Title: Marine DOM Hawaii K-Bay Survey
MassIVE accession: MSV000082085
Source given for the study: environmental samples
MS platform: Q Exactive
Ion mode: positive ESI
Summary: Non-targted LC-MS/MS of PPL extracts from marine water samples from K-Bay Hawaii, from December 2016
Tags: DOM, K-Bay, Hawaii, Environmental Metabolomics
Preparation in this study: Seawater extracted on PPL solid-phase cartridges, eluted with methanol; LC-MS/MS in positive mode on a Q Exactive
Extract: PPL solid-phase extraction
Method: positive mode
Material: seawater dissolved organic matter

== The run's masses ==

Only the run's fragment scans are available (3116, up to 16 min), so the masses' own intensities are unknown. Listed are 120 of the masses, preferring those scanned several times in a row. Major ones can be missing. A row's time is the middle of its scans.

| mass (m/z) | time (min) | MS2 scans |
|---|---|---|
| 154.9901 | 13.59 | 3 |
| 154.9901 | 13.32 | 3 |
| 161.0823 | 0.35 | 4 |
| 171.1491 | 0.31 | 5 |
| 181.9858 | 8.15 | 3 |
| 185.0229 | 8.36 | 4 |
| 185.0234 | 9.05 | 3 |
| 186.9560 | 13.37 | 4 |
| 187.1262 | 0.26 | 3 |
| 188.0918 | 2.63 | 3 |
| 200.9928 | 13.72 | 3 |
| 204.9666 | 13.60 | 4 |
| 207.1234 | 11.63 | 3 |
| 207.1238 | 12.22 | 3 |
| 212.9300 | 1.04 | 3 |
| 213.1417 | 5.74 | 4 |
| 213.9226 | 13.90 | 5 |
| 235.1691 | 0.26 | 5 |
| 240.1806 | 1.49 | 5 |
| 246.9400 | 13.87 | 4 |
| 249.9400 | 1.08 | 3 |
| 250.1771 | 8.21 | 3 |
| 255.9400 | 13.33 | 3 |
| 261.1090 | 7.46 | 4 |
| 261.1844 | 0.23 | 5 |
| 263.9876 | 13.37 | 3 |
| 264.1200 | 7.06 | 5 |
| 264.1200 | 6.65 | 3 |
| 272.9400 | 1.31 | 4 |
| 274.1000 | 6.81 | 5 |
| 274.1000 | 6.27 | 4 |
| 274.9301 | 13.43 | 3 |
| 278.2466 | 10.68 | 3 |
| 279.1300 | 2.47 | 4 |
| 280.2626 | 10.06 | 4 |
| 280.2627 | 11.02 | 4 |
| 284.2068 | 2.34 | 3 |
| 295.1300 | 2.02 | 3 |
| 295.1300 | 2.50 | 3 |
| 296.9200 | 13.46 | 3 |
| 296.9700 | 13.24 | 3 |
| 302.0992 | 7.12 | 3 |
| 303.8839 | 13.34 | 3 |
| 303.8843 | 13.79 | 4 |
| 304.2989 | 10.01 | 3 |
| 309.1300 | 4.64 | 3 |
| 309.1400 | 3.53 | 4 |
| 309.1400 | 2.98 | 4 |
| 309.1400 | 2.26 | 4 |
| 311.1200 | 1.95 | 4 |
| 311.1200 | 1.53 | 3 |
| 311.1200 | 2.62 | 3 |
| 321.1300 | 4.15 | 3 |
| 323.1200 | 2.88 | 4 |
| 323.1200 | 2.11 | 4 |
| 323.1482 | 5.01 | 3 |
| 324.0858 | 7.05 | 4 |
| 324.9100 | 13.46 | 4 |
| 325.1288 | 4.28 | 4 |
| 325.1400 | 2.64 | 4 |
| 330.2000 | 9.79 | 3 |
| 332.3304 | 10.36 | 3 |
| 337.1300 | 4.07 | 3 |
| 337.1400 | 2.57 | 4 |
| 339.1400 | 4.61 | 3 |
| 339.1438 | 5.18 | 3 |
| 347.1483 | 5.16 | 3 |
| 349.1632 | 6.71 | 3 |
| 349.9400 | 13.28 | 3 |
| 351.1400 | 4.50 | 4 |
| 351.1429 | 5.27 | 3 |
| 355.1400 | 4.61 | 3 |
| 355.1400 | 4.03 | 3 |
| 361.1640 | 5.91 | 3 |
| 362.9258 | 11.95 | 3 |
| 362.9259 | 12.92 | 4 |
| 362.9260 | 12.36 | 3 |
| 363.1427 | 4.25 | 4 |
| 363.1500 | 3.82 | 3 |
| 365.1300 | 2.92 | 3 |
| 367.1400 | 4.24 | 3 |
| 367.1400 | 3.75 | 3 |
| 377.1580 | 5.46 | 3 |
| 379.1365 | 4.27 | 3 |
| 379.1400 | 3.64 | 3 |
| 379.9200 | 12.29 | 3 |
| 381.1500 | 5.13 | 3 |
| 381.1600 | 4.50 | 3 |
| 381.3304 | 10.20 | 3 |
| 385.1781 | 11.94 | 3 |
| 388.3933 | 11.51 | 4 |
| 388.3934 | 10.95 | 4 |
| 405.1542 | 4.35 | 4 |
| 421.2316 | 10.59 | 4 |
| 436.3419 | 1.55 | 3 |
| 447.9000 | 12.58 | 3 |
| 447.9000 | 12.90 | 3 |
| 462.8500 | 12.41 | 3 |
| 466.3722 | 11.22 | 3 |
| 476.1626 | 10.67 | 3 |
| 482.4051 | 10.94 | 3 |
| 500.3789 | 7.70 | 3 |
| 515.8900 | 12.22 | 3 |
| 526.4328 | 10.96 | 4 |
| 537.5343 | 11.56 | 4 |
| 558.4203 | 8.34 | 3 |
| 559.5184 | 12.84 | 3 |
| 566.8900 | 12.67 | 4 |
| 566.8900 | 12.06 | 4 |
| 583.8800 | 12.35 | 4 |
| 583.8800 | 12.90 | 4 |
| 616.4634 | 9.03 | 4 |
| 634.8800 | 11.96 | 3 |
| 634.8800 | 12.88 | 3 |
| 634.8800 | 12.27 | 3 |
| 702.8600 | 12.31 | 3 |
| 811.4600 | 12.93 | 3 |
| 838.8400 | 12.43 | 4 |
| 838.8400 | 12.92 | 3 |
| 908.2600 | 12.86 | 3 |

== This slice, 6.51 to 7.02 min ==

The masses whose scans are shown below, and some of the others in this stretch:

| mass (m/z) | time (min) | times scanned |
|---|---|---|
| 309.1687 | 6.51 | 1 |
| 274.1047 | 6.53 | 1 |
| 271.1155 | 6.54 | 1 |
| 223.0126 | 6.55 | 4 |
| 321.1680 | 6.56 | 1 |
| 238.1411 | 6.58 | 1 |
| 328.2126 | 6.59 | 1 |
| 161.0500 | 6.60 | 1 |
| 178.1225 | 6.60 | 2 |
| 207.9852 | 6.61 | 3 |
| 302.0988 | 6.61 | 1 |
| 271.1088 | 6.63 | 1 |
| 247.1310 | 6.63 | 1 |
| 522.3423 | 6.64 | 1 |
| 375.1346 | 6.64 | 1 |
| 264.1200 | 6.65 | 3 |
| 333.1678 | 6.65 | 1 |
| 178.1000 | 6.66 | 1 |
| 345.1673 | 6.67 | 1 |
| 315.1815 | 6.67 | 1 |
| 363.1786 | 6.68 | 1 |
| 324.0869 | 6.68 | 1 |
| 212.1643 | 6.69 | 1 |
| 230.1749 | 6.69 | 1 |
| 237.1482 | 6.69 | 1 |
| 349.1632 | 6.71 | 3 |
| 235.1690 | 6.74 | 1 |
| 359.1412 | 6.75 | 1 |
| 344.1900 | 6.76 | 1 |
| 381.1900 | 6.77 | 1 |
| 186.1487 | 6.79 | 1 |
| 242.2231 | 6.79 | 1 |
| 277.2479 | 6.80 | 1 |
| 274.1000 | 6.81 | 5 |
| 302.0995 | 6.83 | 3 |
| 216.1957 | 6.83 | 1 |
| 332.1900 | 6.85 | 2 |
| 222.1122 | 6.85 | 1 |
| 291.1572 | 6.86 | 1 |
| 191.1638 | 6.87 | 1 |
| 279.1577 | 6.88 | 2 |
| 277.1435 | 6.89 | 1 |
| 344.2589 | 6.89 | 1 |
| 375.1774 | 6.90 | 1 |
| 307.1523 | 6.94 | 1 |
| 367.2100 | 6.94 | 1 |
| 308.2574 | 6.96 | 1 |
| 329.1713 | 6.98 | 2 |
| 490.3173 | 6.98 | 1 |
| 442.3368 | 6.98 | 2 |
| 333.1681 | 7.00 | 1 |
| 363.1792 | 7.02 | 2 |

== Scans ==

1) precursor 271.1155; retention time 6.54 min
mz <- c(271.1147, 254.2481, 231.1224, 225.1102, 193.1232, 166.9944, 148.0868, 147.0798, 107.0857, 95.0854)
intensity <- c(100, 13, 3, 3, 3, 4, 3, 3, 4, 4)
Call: Precursor loses CH2O2 to 225.1102. Low-mass fragments fit 148.0868 C8H10N3+, 107.0857 C8H11+, 95.0854 C7H11+. Formula: undetermined. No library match.

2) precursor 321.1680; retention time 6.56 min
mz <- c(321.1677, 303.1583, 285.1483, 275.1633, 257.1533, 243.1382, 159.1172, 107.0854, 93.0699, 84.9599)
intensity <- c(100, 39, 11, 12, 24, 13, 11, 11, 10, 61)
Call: Precursor loses H2O to 303.1583, 2 H2O to 285.1483, CH2O2 to 275.1633, CH2O2 + H2O to 257.1533. Low-mass fragments fit 159.1172 C12H15+, 107.0854 C8H11+, 93.0699 C7H9+. Formula: undetermined. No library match.

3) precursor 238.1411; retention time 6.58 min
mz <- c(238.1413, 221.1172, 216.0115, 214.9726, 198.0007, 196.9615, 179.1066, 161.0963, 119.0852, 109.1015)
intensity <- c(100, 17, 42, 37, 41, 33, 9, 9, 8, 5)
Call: Ion formula C11H21NNaO3+; adduct and structure open. Another ion of the same compound would help confirm this. Some main peaks are unassigned, so the spectrum may be mixed.

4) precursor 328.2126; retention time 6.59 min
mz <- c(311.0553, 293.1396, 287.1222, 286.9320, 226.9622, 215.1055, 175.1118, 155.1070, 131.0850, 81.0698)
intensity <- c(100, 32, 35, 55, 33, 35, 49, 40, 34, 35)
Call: Best ion formula, uncertain: C17H30NO5+. This scan alone may not settle the call. Confidence 0.79.
Assigned peaks: m/z 81.0698 C6H9+; m/z 131.0850 C10H11+; m/z 155.1070 C9H15O2+; m/z 175.1118 C12H15O+
Possible structures for C17H26O5 [M+NH4]+ (probability): 10% Hymenolide, C=C1C(=O)OC2CC(C)C3CC(O)OC(OCC)C3(C)CC12; 6% Dimethylhymenoxon, C=C1C(=O)OC2CC(C)C3CC(OC)OC(OC)C3(C)CC12; 4% Botrydial, CC(=O)OC1CC(C)C(C=O)C2(O)C1C(C)(C)CC2(C)C=O; 80% not listed

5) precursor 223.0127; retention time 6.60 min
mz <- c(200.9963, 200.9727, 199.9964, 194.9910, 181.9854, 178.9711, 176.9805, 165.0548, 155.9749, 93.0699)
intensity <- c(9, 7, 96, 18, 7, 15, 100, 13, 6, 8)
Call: Reads as metal adduct ion. Confidence 0.56.

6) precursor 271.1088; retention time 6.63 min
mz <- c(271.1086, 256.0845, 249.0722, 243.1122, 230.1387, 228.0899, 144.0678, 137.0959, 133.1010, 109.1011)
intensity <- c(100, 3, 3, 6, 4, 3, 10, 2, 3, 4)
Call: Best ion formula, uncertain: C13H20O4P+. This spectrum alone may not be enough to confirm it.

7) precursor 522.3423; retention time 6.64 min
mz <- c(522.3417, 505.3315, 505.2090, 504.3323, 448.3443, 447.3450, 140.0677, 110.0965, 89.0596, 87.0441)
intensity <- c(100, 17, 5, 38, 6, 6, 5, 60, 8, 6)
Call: Ion formula C29H48NO7+; adduct and structure open. Confidence 1.00.
Assigned peaks: m/z 87.0441 C4H7O2+; m/z 110.0965 C7H12N+; m/z 447.3450 C28H47O4+ (CHNO3 lost); m/z 448.3443 C27H46NO4+ (C2H2O3 lost); m/z 504.3323 C29H46NO6+ (H2O lost); m/z 522.3417 C29H48NO7+ precursor

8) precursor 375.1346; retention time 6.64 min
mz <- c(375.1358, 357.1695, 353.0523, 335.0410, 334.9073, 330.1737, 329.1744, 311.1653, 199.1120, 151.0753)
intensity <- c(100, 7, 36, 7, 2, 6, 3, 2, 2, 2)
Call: Formula: undetermined. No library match.

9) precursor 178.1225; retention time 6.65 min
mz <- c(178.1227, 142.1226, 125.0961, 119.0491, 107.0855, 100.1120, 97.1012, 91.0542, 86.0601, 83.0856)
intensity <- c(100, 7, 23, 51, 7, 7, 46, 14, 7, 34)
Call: Likely formula C11H15NO ([M+H]+, ion C11H16NO+). Confidence 0.74.
Assigned peaks: m/z 83.0856 C6H11+ (C5H5NO lost); m/z 86.0601 C4H8NO+ (C7H8 lost); m/z 91.0542 C7H7+ (C4H9NO lost); m/z 97.1012 C7H13+ (C4H3NO lost); m/z 107.0855 C8H11+ (C3H5NO lost); m/z 119.0491 C8H7O+ (C3H9N lost); m/z 125.0961 C8H13O+ (C3H3N lost); m/z 178.1227 C11H16NO+ precursor

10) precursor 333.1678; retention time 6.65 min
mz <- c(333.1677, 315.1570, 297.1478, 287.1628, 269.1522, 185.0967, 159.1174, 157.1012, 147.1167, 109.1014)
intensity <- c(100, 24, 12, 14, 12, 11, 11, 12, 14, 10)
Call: Ion formula C19H25O5+; adduct and structure open. This scan alone may not settle the call. Confidence 0.96.
Assigned peaks: m/z 109.1014 C8H13+; m/z 147.1167 C11H15+; m/z 157.1012 C12H13+; m/z 159.1174 C12H15+; m/z 185.0967 C13H13O+; m/z 287.1628 C18H23O3+ (CH2O2 lost); m/z 297.1478 C19H21O3+ (2 H2O lost); m/z 333.1677 C19H25O5+ precursor

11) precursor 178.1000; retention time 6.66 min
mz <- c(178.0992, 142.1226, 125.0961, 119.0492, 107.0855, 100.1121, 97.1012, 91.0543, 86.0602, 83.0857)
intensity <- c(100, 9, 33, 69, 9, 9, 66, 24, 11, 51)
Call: Tentatively 8-chlorooctanamide, NC(=O)CCCCCCCCl (C8H16ClNO, [M+H]+). Confidence 0.52.
Assigned peaks: m/z 83.0857 C6H11+ (C2H6ClNO lost); m/z 86.0602 C4H8NO+ (C4H9Cl lost); m/z 97.1012 C7H13+ (CH4ClNO lost); m/z 100.1121 C6H14N+ (C2H3ClO lost); m/z 142.1226 C8H16NO+ (HCl lost); m/z 178.0992 C8H17ClNO+ precursor
Possible structures for C8H16ClNO [M+H]+ (probability): 52% 8-chlorooctanamide, NC(=O)CCCCCCCCl; 48% not listed

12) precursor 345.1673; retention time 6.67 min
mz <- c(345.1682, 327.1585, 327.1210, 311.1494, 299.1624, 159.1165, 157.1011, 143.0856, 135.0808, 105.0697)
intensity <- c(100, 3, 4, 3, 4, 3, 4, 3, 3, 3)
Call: Best ion formula, uncertain: C18H26NaO5+. Confidence 0.87.
Assigned peaks: m/z 105.0697 C8H9+; m/z 135.0808 C9H11O+; m/z 143.0856 C11H11+; m/z 157.1011 C12H13+; m/z 159.1165 C12H15+; m/z 299.1624 C17H24NaO3+ (CH2O2 lost); m/z 345.1682 C18H26NaO5+ precursor

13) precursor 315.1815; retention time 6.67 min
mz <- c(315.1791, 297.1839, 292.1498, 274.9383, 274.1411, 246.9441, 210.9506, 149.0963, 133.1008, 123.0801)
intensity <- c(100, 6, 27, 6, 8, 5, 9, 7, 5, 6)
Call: Low-mass fragments fit 149.0963 C10H13O+, 133.1008 C10H13+. Formula: undetermined. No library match.

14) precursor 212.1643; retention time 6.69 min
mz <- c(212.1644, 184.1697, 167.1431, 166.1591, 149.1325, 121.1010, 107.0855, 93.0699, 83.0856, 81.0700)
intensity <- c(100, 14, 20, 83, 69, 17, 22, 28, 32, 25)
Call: Ion formula C12H22NO2+; adduct and structure open. Confidence 1.00.
Assigned peaks: m/z 81.0700 C6H9+; m/z 83.0856 C6H11+; m/z 93.0699 C7H9+; m/z 107.0855 C8H11+; m/z 121.1010 C9H13+ (C3H9NO2 lost); m/z 149.1325 C11H17+ (CH5NO2 lost); m/z 166.1591 C11H20N+ (CH2O2 lost); m/z 167.1431 C11H19O+ (CH3NO lost); m/z 184.1697 C11H22NO+ (CO lost); m/z 212.1644 C12H22NO2+ precursor

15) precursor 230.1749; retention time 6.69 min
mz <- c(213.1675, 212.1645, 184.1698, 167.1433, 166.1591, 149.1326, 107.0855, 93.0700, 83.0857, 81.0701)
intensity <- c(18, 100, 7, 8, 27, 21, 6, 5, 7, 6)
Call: Likely formula C12H23NO3 ([M+H]+, ion C12H24NO3+). Confidence 0.98. Likely class: Fatty Acyls.
Assigned peaks: m/z 81.0701 C6H9+; m/z 83.0857 C6H11+; m/z 93.0700 C7H9+; m/z 107.0855 C8H11+; m/z 149.1326 C11H17+; m/z 166.1591 C11H20N+ (CH2O2 + H2O lost); m/z 167.1433 C11H19O+ (CH5NO2 lost); m/z 184.1698 C11H22NO+ (CH2O2 lost); m/z 212.1645 C12H22NO2+ (H2O lost)
Possible structures for C12H23NO3 [M+H]+ (probability): 21% 12-amino-12-oxododecanoic acid, NC(=O)CCCCCCCCCCC(=O)O (in silico); 79% not listed

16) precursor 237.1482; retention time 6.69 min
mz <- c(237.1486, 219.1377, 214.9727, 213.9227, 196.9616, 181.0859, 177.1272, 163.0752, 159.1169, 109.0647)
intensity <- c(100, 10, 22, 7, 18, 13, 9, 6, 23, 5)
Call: Likely formula C14H20O3 ([M+H]+, ion C14H21O3+). Confidence 0.95.
Assigned peaks: m/z 109.0647 C7H9O+; m/z 159.1169 C12H15+ (C2H6O3 lost); m/z 163.0752 C10H11O2+ (C4H10O lost); m/z 177.1272 C12H17O+ (C2H4O2 lost); m/z 181.0859 C10H13O3+ (C4H8 lost); m/z 219.1377 C14H19O2+ (H2O lost); m/z 237.1486 C14H21O3+ precursor

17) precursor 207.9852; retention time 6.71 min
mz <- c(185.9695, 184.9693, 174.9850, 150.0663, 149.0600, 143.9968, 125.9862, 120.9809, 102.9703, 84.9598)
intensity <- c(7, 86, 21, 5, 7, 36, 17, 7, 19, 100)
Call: Reads as inorganic or metal-containing ion. Confidence 0.80.

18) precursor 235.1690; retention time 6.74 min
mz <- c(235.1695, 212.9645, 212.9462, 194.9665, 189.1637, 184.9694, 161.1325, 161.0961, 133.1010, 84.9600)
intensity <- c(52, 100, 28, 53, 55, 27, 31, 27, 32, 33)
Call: Likely formula C15H22O2 ([M+H]+, ion C15H23O2+).

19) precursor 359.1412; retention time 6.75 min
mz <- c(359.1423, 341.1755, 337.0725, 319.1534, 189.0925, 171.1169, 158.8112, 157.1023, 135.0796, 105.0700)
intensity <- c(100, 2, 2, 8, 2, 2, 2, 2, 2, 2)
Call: Low-mass fragments fit 171.1169 C13H15+, 105.0700 C8H9+. Formula: undetermined. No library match.

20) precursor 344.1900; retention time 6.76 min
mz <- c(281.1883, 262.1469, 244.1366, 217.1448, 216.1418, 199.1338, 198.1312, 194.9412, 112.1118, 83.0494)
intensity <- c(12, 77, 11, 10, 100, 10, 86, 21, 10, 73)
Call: Likely formula C17H29NO4S ([M+H]+, ion C17H30NO4S+). This scan alone may not settle the call. Confidence 0.74.
Assigned peaks: m/z 83.0494 C5H7O+; m/z 112.1118 C7H14N+; m/z 198.1312 C11H20NS+; m/z 216.1418 C11H22NOS+; m/z 244.1366 C12H22NO2S+; m/z 262.1469 C12H24NO3S+ (C5H6O lost)

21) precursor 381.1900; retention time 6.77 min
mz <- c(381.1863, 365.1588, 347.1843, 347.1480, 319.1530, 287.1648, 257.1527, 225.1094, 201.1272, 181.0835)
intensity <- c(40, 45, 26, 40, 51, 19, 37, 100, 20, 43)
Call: Best ion formula, uncertain: C20H29O7+. Confidence 0.84.
Assigned peaks: m/z 201.1272 C14H17O+; m/z 257.1527 C17H21O2+; m/z 287.1648 C18H23O3+ (C2H6O4 lost); m/z 319.1530 C18H23O5+ (C2H6O2 lost); m/z 347.1480 C19H23O6+; m/z 365.1588 C19H25O7+ (CH4 lost)

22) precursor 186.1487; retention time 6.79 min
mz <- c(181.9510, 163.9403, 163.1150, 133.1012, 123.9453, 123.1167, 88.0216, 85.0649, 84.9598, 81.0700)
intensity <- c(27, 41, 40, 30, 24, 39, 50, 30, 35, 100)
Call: Best ion formula, uncertain: C10H20NO2+. Some main peaks are unassigned, so the spectrum may be mixed.

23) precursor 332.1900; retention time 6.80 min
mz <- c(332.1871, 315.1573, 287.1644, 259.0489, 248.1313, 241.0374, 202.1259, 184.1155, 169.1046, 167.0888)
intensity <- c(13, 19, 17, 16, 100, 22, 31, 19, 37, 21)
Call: Ranked ion formulas (unconfirmed): C16H30NO4S+, score 0.13. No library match.

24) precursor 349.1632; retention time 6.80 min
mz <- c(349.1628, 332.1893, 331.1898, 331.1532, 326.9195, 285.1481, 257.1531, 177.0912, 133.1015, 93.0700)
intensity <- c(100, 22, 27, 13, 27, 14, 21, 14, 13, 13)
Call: Best ion formula, uncertain: C19H25O6+. Confidence 0.58.
Assigned peaks: m/z 93.0700 C7H9+; m/z 133.1015 C10H13+; m/z 177.0912 C11H13O2+; m/z 257.1531 C17H21O2+ (C2H4O4 lost); m/z 285.1481 C18H21O3+ (CH2O2 + H2O lost); m/z 331.1532 C19H23O5+ (H2O lost); m/z 349.1628 C19H25O6+ precursor

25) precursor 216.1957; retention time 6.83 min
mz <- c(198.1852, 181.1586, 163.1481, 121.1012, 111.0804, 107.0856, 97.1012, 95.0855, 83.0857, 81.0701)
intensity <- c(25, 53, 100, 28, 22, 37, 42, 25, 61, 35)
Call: Ion formula C12H26NO2+; adduct and structure open. Confidence 1.00.
Assigned peaks: m/z 81.0701 C6H9+; m/z 83.0857 C6H11+; m/z 95.0855 C7H11+; m/z 97.1012 C7H13+; m/z 107.0856 C8H11+; m/z 111.0804 C7H11O+; m/z 121.1012 C9H13+; m/z 163.1481 C12H19+ (2 H2O + NH3 lost); m/z 181.1586 C12H21O+ (H2O + NH3 lost); m/z 198.1852 C12H24NO+ (H2O lost)

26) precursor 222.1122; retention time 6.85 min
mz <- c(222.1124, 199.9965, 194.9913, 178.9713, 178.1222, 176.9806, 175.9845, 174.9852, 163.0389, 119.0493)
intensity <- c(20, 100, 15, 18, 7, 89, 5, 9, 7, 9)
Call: Best ion formula, uncertain: C12H16NO3+. This scan alone may not settle the call. Some main peaks are unassigned, so the spectrum may be mixed.

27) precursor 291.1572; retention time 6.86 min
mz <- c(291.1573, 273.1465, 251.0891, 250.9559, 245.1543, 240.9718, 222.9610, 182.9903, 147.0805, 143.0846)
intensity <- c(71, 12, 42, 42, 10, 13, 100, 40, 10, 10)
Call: Precursor loses H2O to 273.1465. Formula: undetermined. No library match.

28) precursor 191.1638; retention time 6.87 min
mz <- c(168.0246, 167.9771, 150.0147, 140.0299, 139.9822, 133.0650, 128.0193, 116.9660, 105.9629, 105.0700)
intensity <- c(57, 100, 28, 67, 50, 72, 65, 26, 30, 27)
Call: Best ion formula, uncertain: C10H23O3+. This scan alone may not settle the call. Some main peaks are unassigned, so the spectrum may be mixed.

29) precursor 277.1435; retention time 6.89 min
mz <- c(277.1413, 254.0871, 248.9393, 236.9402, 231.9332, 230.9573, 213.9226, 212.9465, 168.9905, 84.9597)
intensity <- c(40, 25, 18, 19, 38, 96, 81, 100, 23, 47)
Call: Ion formula C16H21O4+; adduct and structure open. This scan alone may not settle the call. Some main peaks are unassigned, so the spectrum may be mixed.

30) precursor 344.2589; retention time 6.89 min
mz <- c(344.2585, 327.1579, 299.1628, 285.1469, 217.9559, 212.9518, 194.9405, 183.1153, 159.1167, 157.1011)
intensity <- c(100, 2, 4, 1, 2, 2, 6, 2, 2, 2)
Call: Best ion formula, uncertain: C22H34NO2+.

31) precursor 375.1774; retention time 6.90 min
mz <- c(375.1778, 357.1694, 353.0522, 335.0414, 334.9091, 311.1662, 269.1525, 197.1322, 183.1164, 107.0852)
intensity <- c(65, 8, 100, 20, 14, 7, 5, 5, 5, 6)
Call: Best ion formula, uncertain: C19H28NaO6+. This scan alone may not settle the call.

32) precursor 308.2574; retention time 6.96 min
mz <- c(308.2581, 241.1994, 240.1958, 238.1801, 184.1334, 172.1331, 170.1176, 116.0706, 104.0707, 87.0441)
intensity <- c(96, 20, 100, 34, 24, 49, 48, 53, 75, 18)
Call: Ion formula C19H34NO2+; adduct and structure open. Confidence 1.00.
Assigned peaks: m/z 87.0441 C4H7O2+; m/z 104.0707 C4H10NO2+; m/z 116.0706 C5H10NO2+; m/z 170.1176 C9H16NO2+; m/z 172.1331 C9H18NO2+; m/z 184.1334 C10H18NO2+; m/z 238.1801 C14H24NO2+ (C5H10 lost); m/z 240.1958 C14H26NO2+ (C5H8 lost); m/z 308.2581 C19H34NO2+ precursor

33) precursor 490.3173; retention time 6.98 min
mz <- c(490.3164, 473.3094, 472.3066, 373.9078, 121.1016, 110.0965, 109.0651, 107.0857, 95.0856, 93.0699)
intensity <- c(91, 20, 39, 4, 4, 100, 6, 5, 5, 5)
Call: Ion formula C28H44NO6+; adduct and structure open. Confidence 1.00.
Assigned peaks: m/z 93.0699 C7H9+; m/z 95.0856 C7H11+; m/z 107.0857 C8H11+; m/z 109.0651 C7H9O+; m/z 110.0965 C7H12N+; m/z 121.1016 C9H13+; m/z 472.3066 C28H42NO5+ (H2O lost); m/z 490.3164 C28H44NO6+ precursor
Possible structures for C28H43NO6 [M+H]+ (probability): 14% Borrelidin, CC1CC(C)CC(C)C(O)C(C#N)=CC=CCC(C2CCCC2C(=O)O)OC(=O)CC(O)C(C)C1; 86% not listed

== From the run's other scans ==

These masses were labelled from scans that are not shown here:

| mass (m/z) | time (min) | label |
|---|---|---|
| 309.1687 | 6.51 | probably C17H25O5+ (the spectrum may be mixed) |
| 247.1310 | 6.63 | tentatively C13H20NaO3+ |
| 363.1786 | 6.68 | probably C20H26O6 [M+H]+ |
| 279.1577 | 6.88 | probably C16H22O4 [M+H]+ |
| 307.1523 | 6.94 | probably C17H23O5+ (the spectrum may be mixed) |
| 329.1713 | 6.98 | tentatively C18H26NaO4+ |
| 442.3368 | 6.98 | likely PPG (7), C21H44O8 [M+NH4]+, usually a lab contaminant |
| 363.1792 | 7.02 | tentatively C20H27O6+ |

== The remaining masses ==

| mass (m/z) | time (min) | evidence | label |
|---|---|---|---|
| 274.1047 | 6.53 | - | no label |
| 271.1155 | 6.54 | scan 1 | no label |
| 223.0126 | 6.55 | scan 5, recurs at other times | probably a metal adduct ion (perhaps background, or a peak's tail) |
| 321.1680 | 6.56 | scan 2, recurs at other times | no label (perhaps background, or a peak's tail) |
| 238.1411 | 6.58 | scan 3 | probably C11H21NNaO3+ (the spectrum may be mixed) |
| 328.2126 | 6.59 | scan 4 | tentatively C17H30NO5+ |
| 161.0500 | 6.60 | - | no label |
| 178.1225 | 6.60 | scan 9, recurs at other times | probably C11H15NO [M+H]+ (perhaps background, or a peak's tail) |
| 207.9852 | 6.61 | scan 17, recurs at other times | probably an inorganic or metal-containing ion (perhaps background, or a peak's tail) |
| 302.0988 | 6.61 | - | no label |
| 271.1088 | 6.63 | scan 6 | tentatively C13H20O4P+ |
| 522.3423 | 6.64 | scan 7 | C29H48NO7+ |
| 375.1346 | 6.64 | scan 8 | no label |
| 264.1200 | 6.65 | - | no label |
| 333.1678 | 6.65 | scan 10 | probably C19H25O5+ |
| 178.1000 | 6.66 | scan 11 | tentatively 8-chlorooctanamide, C8H16ClNO [M+H]+ |
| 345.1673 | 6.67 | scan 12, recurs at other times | tentatively C18H26NaO5+ (perhaps background, or a peak's tail) |
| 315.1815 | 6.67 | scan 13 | no label |
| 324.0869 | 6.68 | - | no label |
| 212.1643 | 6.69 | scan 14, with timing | probably [M+H-H2O]+ of the molecule that gives 230.1749 (C12H23NO3) |
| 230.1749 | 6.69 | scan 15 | probably C12H23NO3 [M+H]+ |
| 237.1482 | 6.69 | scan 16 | probably C14H20O3 [M+H]+ |
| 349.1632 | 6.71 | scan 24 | tentatively C19H25O6+ |
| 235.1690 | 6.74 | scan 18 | probably C15H22O2 [M+H]+ |
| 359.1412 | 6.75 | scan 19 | no label |
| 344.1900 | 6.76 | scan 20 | probably C17H29NO4S [M+H]+ |
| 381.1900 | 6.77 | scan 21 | tentatively C20H29O7+ |
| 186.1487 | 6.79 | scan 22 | tentatively C10H20NO2+ (the spectrum may be mixed) |
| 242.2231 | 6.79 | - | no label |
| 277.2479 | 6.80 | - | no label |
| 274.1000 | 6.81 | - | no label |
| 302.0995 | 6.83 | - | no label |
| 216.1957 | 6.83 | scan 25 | C12H26NO2+ |
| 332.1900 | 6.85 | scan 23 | no label |
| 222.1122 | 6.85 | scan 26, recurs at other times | tentatively C12H16NO3+ (the spectrum may be mixed) (perhaps background, or a peak's tail) |
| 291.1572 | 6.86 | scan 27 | no label |
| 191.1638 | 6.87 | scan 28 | tentatively C10H23O3+ (the spectrum may be mixed) |
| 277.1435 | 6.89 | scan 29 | probably C16H21O4+ (the spectrum may be mixed) |
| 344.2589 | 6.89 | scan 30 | tentatively C22H34NO2+ |
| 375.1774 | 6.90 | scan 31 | tentatively C19H28NaO6+ |
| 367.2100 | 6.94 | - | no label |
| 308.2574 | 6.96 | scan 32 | C19H34NO2+ |
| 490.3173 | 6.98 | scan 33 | C28H44NO6+ |
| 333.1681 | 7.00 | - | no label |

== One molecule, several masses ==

- At 6.69 min, 2 masses probably come from one molecule, C12H23NO3: 230.1749 [M+H]+ and 212.1643 [M+H-H2O]+.